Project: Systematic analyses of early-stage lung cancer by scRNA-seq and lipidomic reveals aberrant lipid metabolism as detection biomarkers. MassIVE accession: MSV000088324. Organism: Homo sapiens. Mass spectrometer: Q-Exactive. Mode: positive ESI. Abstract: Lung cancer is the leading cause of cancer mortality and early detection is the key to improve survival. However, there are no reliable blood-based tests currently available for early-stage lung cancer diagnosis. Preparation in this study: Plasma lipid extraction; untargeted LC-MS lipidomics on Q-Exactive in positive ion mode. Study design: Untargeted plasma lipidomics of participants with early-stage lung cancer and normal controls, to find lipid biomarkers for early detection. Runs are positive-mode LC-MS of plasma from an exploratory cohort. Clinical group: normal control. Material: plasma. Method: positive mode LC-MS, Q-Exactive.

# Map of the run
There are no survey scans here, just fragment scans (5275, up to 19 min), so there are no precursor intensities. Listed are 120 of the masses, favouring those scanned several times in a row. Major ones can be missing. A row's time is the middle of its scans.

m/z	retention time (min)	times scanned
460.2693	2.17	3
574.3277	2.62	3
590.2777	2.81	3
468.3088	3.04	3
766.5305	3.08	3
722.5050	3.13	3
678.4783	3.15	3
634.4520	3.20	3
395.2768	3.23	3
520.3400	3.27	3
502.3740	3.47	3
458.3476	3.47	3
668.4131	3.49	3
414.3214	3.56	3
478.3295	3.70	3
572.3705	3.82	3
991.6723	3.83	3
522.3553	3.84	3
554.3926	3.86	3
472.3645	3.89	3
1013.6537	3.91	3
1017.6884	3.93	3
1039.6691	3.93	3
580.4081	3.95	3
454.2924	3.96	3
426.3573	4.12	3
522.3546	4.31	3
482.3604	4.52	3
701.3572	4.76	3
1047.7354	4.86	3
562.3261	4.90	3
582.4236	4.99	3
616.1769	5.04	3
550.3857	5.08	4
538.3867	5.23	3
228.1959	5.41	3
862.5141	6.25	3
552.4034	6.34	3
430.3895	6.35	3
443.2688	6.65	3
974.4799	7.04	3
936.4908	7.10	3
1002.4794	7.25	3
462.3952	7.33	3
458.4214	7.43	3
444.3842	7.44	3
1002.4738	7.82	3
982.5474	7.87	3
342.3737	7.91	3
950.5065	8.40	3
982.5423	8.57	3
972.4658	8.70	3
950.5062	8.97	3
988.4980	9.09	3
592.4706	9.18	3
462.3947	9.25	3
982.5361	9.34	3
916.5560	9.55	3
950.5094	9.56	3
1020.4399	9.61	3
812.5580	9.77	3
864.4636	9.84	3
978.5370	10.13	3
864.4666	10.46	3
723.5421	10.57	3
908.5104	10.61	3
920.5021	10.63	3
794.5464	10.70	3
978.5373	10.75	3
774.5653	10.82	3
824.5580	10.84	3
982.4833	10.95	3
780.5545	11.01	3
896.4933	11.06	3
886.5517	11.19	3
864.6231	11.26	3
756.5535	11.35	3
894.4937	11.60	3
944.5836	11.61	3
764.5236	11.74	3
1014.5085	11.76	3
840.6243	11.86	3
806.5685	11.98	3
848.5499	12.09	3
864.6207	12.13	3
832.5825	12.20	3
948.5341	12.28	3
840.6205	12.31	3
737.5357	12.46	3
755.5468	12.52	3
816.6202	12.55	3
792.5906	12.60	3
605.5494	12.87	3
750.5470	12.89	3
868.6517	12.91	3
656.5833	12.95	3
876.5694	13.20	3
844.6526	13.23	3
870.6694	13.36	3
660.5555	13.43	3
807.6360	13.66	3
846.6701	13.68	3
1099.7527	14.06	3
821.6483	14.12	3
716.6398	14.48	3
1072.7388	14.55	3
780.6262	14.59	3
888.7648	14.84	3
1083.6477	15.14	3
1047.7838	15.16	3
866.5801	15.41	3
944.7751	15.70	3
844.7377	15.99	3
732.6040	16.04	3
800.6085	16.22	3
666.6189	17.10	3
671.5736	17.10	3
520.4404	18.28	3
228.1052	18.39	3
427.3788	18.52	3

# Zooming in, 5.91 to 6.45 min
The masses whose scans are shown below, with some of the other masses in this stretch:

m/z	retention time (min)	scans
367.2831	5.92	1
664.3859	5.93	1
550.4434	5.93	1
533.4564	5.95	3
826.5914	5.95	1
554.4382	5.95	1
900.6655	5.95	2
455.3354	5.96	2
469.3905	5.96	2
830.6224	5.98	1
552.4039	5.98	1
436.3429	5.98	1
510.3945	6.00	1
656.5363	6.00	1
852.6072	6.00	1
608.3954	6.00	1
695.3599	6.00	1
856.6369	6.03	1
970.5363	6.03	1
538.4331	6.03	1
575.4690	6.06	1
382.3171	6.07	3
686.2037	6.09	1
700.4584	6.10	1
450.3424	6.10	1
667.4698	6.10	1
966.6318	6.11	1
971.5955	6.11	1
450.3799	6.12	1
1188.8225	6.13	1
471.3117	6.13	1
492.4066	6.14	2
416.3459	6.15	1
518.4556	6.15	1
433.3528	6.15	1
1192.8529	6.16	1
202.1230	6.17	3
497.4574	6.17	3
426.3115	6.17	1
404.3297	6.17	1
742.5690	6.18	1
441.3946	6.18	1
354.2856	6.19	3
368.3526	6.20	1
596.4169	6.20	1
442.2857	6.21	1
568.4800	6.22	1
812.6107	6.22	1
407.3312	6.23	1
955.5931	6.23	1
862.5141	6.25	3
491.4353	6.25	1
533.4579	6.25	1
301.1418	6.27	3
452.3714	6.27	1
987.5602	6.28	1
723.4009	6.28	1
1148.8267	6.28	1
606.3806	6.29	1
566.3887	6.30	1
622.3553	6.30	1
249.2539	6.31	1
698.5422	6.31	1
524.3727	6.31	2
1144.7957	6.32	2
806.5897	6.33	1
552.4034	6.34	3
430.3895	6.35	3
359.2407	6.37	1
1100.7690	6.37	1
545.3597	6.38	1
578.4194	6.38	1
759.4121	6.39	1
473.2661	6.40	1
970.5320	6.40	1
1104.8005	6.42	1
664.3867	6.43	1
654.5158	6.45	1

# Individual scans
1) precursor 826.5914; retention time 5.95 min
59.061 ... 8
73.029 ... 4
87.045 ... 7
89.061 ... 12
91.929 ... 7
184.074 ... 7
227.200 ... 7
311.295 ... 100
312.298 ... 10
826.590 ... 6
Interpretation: Low-mass fragments fit 89.061 C4H9O2+, 87.045 C4H7O2+, 59.061 C2H7N2+. No formula scored well. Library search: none.

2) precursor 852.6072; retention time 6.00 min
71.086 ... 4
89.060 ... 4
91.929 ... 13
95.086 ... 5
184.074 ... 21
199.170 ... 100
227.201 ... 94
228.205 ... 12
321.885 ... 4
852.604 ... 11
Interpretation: Best ion formula, uncertain: C42H87NNaO14+. Another ion of the same compound would help confirm this.
Peak formulas, by exact mass: 89.060 = C4H9O2+; 95.086 = C7H11+; 199.170 = C12H23O2+; 227.201 = C14H27O2+; 852.604 = precursor

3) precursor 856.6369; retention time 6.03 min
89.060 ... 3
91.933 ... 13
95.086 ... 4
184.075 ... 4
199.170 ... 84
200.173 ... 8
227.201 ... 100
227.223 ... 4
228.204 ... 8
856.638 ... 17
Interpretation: [M+NH4]+ of C44H86O14; probably CCCCCCCCCCCC(=O)OCCOCCOCCOCCOCCOCCOCCOCCOCCOCCOCCOC(=O)CCCCCCCCC or a near isomer.
Peak formulas, by exact mass: 199.170 = C12H23O2+; 227.201 = C14H27O2+; 856.638 = precursor

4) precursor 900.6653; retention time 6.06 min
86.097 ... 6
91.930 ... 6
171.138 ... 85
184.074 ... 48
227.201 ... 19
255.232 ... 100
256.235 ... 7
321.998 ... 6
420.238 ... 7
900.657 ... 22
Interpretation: Low-mass fragments fit 86.097 C5H12N+. No formula scored well. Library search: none.

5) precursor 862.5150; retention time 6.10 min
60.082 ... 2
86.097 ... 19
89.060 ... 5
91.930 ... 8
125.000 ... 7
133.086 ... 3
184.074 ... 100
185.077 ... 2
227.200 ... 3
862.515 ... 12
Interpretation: Low-mass fragments fit 89.060 C4H9O2+, 86.097 C5H12N+. No formula scored well. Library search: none.

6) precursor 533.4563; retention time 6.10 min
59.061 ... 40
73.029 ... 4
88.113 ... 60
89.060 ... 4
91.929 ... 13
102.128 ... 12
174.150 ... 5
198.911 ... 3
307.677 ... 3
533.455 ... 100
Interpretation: Composition C32H62NaO4+; not identified further. Another ion of the same compound would help confirm this. Some main peaks are unassigned, so the spectrum may be mixed.

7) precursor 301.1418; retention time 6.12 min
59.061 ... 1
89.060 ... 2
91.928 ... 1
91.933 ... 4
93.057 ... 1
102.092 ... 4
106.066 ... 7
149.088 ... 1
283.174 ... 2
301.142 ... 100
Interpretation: Low-mass fragments fit 106.066 C7H8N+, 89.060 C4H9O2+, 59.061 C2H7N2+. Often a marker: 89.060 (polyethylene glycol unit); isomers are possible. No formula scored well. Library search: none.

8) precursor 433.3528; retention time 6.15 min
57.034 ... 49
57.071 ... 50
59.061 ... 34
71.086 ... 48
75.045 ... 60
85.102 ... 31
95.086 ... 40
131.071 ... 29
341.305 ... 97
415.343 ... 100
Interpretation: Tentatively 3-(2,3-Dihydroxypropoxy)-2-hydroxypropyl stearate, CCCCCCCCCCCCCCCCCC(=O)OCC(O)COCC(O)CO or a related isomer (C24H48O6, [M+H]+). Likely class: Glycerolipids.
Peak formulas, by exact mass: 57.034 = C3H5O+; 57.071 = C4H9+; 71.086 = C5H11+; 75.045 = C3H7O2+; 85.102 = C6H13+; 95.086 = C7H11+; 131.071 = C6H11O3+; 341.305 = C21H41O3+ (loss of C3H8O3); 415.343 = C24H47O5+ (loss of H2O)

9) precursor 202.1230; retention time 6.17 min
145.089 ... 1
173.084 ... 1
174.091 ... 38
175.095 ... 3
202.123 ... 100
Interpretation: [M+H]+ of C13H15NO; best candidate, uncertain: 6-ethoxy-2,4-dimethylquinoline, CCOc1ccc2nc(C)cc(C)c2c1.
Ranked candidates for C13H15NO [M+H]+: 0.66 6-ethoxy-2,4-dimethylquinoline, CCOc1ccc2nc(C)cc(C)c2c1; 0.34 something else
Peak formulas, by exact mass: 174.091 = C11H12NO+ (loss of C2H4); 202.123 = precursor

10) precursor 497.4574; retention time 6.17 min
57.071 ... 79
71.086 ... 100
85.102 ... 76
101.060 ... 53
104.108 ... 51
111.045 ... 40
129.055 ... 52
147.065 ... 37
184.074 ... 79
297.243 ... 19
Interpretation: Low-mass fragments fit 104.108 C5H14NO+, 85.102 C6H13+, 71.086 C5H11+, 57.071 C4H9+. Often a marker: 104.108 (choline); isomers are possible. No formula scored well. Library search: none.

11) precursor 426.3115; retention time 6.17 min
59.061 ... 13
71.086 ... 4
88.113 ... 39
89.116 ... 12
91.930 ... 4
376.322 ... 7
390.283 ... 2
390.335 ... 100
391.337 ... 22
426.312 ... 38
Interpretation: Mass differences fit HCl to 390.335. Low-mass fragments fit 88.113 C5H14N+, 59.061 C2H7N2+. No formula scored well. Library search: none.

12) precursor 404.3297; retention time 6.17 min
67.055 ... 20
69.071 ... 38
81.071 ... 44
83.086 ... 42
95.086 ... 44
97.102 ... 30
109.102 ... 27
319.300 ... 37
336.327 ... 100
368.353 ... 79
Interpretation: Best ion formula, uncertain: C23H47ClNO2+.
Peak formulas, by exact mass: 67.055 = C5H7+; 69.071 = C5H9+; 81.071 = C6H9+; 83.086 = C6H11+; 95.086 = C7H11+; 97.102 = C7H13+; 109.102 = C8H13+; 336.327 = C22H42NO+; 368.353 = C23H46NO2+ (loss of HCl)

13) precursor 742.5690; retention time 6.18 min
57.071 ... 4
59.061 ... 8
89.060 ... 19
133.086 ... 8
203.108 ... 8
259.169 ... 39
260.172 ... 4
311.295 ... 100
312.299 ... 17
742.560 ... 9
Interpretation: Tentatively CCCCCCCCCCCCCCCCCC(=O)OCCOCCOCCOCCOCCOCCOCCOCCOCCOCCO or a related isomer (C38H76O12, [M+NH4]+). Likely class: Fatty Acyls.
Peak formulas, by exact mass: 57.071 = C4H9+; 89.060 = C4H9O2+; 133.086 = C6H13O3+; 203.108 = C13H15O2+; 259.169 = C17H23O2+; 311.295 = C20H39O2+

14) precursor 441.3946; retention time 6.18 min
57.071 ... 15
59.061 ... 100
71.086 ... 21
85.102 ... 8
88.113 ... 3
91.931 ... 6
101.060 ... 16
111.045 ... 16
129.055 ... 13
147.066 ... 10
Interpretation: C27H53O4+; most likely C27H52O4 as [M+H]+. No structure assigned. Some main peaks are unassigned, so the spectrum may be mixed.

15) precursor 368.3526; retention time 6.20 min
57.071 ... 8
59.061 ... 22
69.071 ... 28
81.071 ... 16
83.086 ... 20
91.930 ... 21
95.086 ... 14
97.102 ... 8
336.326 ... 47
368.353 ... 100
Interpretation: C23H46NO2+; most likely C23H45NO2 as [M+H]+. No structure assigned. A better scan would help confirm this.
Peak formulas, by exact mass: 57.071 = C4H9+; 69.071 = C5H9+; 81.071 = C6H9+; 83.086 = C6H11+; 95.086 = C7H11+; 97.102 = C7H13+; 336.326 = C22H42NO+ (loss of CH4O); 368.353 = precursor

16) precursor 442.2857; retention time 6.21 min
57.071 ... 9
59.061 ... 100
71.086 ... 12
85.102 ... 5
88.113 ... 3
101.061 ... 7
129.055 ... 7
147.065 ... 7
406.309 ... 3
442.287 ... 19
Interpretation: Low-mass fragments fit 85.102 C6H13+, 71.086 C5H11+, 59.061 C2H7N2+, 57.071 C4H9+. No formula scored well. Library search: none.

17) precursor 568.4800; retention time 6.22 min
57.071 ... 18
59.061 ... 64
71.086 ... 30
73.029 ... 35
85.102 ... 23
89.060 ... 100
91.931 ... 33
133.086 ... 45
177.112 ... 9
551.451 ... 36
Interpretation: Tentatively CCCCCCCCCCCCCCCCOCCOCCOCCOCCOCCOCCOCCO or a related isomer (C30H62O8, [M+NH4]+).
Peak formulas, by exact mass: 57.071 = C4H9+; 71.086 = C5H11+; 73.029 = C3H5O2+; 85.102 = C6H13+; 551.451 = C30H63O8+ (loss of NH3)

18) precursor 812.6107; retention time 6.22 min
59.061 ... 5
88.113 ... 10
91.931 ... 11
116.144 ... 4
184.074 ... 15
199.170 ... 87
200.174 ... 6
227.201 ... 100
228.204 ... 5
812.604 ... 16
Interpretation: [M+NH4]+ of C42H82O13; probably CCCCCCCCCCCC(=O)OCCOCCOCCOCCOCCOCCOCCOCCOCCOCCOC(=O)CCCCCCCCC or a near isomer. Likely class: Glycerolipids.
Peak formulas, by exact mass: 199.170 = C12H23O2+; 227.201 = C14H27O2+

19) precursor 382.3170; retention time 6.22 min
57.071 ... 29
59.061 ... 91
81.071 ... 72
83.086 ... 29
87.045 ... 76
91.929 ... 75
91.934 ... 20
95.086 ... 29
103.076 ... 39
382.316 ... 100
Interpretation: Low-mass fragments fit 95.086 C7H11+, 87.045 C4H7O2+, 83.086 C6H11+, 81.071 C6H9+, 59.061 C2H7N2+, 57.071 C4H9+. No formula scored well. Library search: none.

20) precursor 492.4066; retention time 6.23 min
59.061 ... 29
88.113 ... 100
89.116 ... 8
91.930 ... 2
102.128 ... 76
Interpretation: Best ion formula, uncertain: C30H54NO4+.

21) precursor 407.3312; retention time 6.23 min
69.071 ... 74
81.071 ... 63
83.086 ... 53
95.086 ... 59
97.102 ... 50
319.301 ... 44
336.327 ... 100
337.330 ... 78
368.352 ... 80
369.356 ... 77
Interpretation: Best ion formula, uncertain: C29H43O+. Possibly formed in the source.
Peak formulas, by exact mass: 69.071 = C5H9+; 81.071 = C6H9+; 83.086 = C6H11+; 95.086 = C7H11+; 97.102 = C7H13+; 319.301 = C22H39O+ (loss of C7H4)

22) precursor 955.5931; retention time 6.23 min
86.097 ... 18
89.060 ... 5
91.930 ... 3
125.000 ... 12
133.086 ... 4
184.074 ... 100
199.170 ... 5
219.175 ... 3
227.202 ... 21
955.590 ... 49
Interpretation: Low-mass fragments fit 89.060 C4H9O2+, 86.097 C5H12N+. No formula scored well. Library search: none.

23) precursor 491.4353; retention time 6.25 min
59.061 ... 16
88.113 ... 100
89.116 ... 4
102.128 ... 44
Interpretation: Ranked ion formulas (unconfirmed): C34H55N2+, score 0.80. If C34H55N2+: fragment formulas: 102.128 C6H16N+, 88.113 C5H14N+, 59.061 C2H7N2+. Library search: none.

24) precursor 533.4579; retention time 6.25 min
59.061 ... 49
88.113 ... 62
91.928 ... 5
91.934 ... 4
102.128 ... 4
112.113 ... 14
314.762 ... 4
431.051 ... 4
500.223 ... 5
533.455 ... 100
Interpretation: Best ion formula, uncertain: C32H62NaO4+. Another ion of the same compound would help confirm this. Some main peaks are unassigned, so the spectrum may be mixed.

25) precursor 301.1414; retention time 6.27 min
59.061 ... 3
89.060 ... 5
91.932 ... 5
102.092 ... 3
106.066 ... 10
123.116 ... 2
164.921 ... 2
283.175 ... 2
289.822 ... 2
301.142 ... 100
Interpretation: Low-mass fragments fit 106.066 C7H8N+, 89.060 C4H9O2+, 59.061 C2H7N2+. Often a marker: 89.060 (polyethylene glycol unit); isomers are possible. No formula scored well. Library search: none.

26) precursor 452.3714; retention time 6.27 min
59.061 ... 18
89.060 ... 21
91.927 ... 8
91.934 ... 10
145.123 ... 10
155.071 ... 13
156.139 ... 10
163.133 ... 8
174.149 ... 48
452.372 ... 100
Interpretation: C25H51NNaO4+; most likely C25H51NO4 as [M+Na]+. No structure assigned. Likely class: Fatty Acyls. Another ion of the same compound would help confirm this.
Peak formulas, by exact mass: 145.123 = C8H17O2+; 155.071 = C8H11O3+; 156.139 = C9H18NO+; 163.133 = C8H19O3+; 174.149 = C9H20NO2+; 452.372 = precursor

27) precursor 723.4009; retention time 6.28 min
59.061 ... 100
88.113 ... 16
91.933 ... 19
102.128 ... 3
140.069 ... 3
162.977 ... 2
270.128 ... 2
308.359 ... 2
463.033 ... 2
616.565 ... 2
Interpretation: Low-mass fragments fit 88.113 C5H14N+, 59.061 C2H7N2+. No formula scored well. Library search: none.

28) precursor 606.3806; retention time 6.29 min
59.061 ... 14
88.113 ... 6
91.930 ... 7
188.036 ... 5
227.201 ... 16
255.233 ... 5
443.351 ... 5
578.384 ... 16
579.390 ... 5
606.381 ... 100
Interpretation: Low-mass fragments fit 88.113 C5H14N+, 59.061 C2H7N2+. No formula scored well. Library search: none.

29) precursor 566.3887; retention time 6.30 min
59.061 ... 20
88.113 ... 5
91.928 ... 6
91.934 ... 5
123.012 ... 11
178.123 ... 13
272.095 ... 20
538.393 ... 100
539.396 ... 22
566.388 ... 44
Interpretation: Low-mass fragments fit 88.113 C5H14N+, 59.061 C2H7N2+. No formula scored well. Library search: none.

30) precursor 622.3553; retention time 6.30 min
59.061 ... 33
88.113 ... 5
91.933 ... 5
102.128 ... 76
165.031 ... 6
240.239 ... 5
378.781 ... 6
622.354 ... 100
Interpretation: Low-mass fragments fit 102.128 C6H16N+, 88.113 C5H14N+, 59.061 C2H7N2+. No formula scored well. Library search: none.

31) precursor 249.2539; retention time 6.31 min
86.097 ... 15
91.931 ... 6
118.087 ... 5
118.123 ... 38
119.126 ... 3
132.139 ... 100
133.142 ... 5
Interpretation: Low-mass fragments fit 132.139 C7H18NO+, 118.123 C6H16NO+. No formula scored well. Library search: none.

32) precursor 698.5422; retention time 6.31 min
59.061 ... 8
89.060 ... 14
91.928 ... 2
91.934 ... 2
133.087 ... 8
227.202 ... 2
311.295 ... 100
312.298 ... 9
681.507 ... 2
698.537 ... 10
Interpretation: [M+NH4]+ of C36H72O11; probably CCCCCCCCCCCCCCCCCC(=O)OCCOCCOCCOCCOCCOCCOCCOCCOCCO or a near isomer. Likely class: Fatty Acyls.
Peak formulas, by exact mass: 89.060 = C4H9O2+; 133.087 = C6H13O3+; 311.295 = C20H39O2+; 698.537 = precursor

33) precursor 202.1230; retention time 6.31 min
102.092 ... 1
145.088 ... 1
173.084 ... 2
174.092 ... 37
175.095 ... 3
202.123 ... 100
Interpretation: [M+H]+ of C13H15NO; best candidate, uncertain: 6-ethoxy-2,4-dimethylquinoline, CCOc1ccc2nc(C)cc(C)c2c1.
Ranked candidates for C13H15NO [M+H]+: 0.66 6-ethoxy-2,4-dimethylquinoline, CCOc1ccc2nc(C)cc(C)c2c1; 0.34 something else
Peak formulas, by exact mass: 174.092 = C11H12NO+ (loss of C2H4); 202.123 = precursor

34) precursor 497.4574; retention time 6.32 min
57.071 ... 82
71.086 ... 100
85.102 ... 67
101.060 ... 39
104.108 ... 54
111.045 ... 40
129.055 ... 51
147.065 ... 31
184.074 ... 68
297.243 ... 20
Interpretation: Low-mass fragments fit 104.108 C5H14NO+, 85.102 C6H13+, 71.086 C5H11+, 57.071 C4H9+. Often a marker: 104.108 (choline); isomers are possible. No formula scored well. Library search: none.

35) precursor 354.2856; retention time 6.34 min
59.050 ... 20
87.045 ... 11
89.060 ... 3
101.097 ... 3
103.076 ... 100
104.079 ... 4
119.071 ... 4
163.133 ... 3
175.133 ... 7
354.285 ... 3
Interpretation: C17H40NO6+; most likely C17H36O6 as [M+NH4]+. No structure assigned. Likely class: Organooxygen compounds.
Ranked candidates for C17H36O6 [M+NH4]+: 0.42 CCCCOCCOCCOCOCCOCCOCCCC; 0.58 something else
Peak formulas, by exact mass: 59.050 = C3H7O+; 87.045 = C4H7O2+; 103.076 = C5H11O2+; 175.133 = C9H19O3+; 354.285 = precursor

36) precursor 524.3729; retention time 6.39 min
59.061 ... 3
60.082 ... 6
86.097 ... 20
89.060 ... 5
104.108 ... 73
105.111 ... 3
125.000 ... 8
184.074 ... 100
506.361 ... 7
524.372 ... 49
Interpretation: lysophosphatidylcholine; LPC 18:0; C26H54NO7P; [M+H]+.
Peak formulas, by exact mass: 60.082 = C3H10N+; 86.097 = C5H12N+; 104.108 = C5H14NO+; 125.000 = C2H6O4P+; 184.074 = C5H15NO4P+; 506.361 = C26H53NO6P+ (loss of H2O); 524.372 = precursor

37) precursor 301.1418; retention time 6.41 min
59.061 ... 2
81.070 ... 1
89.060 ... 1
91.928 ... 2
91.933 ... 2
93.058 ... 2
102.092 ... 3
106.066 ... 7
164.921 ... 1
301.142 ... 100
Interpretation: Low-mass fragments fit 106.066 C7H8N+, 89.060 C4H9O2+, 81.070 C6H9+, 59.061 C2H7N2+. No formula scored well. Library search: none.

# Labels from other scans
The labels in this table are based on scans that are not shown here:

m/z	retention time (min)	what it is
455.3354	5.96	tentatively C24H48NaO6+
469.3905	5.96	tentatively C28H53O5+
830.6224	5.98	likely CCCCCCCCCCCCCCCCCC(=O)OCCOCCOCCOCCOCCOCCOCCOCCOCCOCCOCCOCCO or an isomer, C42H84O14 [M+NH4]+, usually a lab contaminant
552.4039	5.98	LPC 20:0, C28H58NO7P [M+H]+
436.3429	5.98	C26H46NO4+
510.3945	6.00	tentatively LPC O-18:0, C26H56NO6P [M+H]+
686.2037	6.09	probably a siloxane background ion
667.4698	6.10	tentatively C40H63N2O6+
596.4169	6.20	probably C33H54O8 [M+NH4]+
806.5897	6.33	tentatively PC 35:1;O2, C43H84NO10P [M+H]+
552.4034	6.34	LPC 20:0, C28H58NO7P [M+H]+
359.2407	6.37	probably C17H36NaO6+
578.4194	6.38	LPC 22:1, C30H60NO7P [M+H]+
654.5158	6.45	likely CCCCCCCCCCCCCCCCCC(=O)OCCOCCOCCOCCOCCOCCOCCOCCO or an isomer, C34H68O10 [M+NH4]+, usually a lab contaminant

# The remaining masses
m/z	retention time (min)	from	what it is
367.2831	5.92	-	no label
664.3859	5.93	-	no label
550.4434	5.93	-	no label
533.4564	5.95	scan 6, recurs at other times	probably C32H62NaO4+ (the spectrum may be mixed) (perhaps background, or a peak's tail)
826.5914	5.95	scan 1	no label
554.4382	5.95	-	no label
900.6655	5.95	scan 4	no label
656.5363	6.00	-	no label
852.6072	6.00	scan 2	tentatively C42H87NNaO14+
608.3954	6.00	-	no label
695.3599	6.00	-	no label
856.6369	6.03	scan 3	likely CCCCCCCCCCCC(=O)OCCOCCOCCOCCOCCOCCOCCOCCOCCOCCOCCOC(=O)CCCCCCCCC or an isomer, C44H86O14 [M+NH4]+, usually a lab contaminant
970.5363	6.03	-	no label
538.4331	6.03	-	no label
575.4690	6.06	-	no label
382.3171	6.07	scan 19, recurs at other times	no label (perhaps background, or a peak's tail)
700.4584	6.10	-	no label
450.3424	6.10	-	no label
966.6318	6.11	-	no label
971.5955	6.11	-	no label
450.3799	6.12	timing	probably [M+NH4]+ of the molecule that gives 433.3528 (C24H48O6), usually a lab contaminant
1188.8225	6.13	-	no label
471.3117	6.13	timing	probably [M+K]+ of the molecule that gives 433.3528 (C24H48O6), usually a lab contaminant
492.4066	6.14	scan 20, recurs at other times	tentatively C30H54NO4+ (perhaps background, or a peak's tail)
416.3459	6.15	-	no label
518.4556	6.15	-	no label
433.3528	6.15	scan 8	tentatively 3-(2,3-Dihydroxypropoxy)-2-hydroxypropyl stearate or an isomer, C24H48O6 [M+H]+, usually a lab contaminant
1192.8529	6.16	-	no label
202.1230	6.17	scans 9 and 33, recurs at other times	tentatively 6-ethoxy-2,4-dimethylquinoline, C13H15NO [M+H]+ (perhaps background, or a peak's tail)
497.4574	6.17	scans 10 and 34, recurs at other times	no label (perhaps background, or a peak's tail)
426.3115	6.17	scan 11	no label
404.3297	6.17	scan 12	tentatively C23H47ClNO2+
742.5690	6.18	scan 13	tentatively CCCCCCCCCCCCCCCCCC(=O)OCCOCCOCCOCCOCCOCCOCCOCCOCCOCCO or an isomer, C38H76O12 [M+NH4]+, usually a lab contaminant
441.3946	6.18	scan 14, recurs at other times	probably C27H52O4 [M+H]+ (the spectrum may be mixed) (perhaps background, or a peak's tail)
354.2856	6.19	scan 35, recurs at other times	probably C17H36O6 [M+NH4]+ (perhaps background, or a peak's tail)
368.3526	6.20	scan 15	probably C23H45NO2 [M+H]+
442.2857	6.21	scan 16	no label
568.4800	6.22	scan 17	tentatively CCCCCCCCCCCCCCCCOCCOCCOCCOCCOCCOCCOCCO or an isomer, C30H62O8 [M+NH4]+, usually a lab contaminant
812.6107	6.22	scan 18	likely CCCCCCCCCCCC(=O)OCCOCCOCCOCCOCCOCCOCCOCCOCCOCCOC(=O)CCCCCCCCC or an isomer, C42H82O13 [M+NH4]+, usually a lab contaminant
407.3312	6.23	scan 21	tentatively C29H43O+
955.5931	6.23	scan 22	no label
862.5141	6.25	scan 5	no label
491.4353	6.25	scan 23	no label
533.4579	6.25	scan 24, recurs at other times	tentatively C32H62NaO4+ (the spectrum may be mixed) (perhaps background, or a peak's tail)
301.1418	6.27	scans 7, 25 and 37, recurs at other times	no label (perhaps background, or a peak's tail)
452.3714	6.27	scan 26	probably C25H51NO4 [M+Na]+
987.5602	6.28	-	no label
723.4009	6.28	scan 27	no label
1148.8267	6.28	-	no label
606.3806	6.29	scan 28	no label
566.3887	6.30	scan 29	no label
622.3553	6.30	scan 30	no label
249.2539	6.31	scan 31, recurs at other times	no label (perhaps background, or a peak's tail)
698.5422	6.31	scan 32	likely CCCCCCCCCCCCCCCCCC(=O)OCCOCCOCCOCCOCCOCCOCCOCCOCCO or an isomer, C36H72O11 [M+NH4]+, usually a lab contaminant
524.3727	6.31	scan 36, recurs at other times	LPC 18:0, C26H54NO7P [M+H]+ (perhaps background, or a peak's tail)
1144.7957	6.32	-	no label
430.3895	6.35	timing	probably [M+H]+ of the molecule that gives 452.3714 (C25H51NO4)
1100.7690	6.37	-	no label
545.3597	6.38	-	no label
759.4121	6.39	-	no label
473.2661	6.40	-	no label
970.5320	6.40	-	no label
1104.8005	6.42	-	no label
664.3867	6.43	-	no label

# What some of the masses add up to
- At 6.15 min, 3 masses probably come from one molecule, tentatively 3-(2,3-Dihydroxypropoxy)-2-hydroxypropyl stearate or an isomer (C24H48O6), usually a lab contaminant: 433.3528 [M+H]+, 450.3799 [M+NH4]+ and 471.3117 [M+K]+.
- At 6.27 min, 2 masses probably come from one molecule, C25H51NO4: 452.3714 [M+Na]+ and 430.3895 [M+H]+.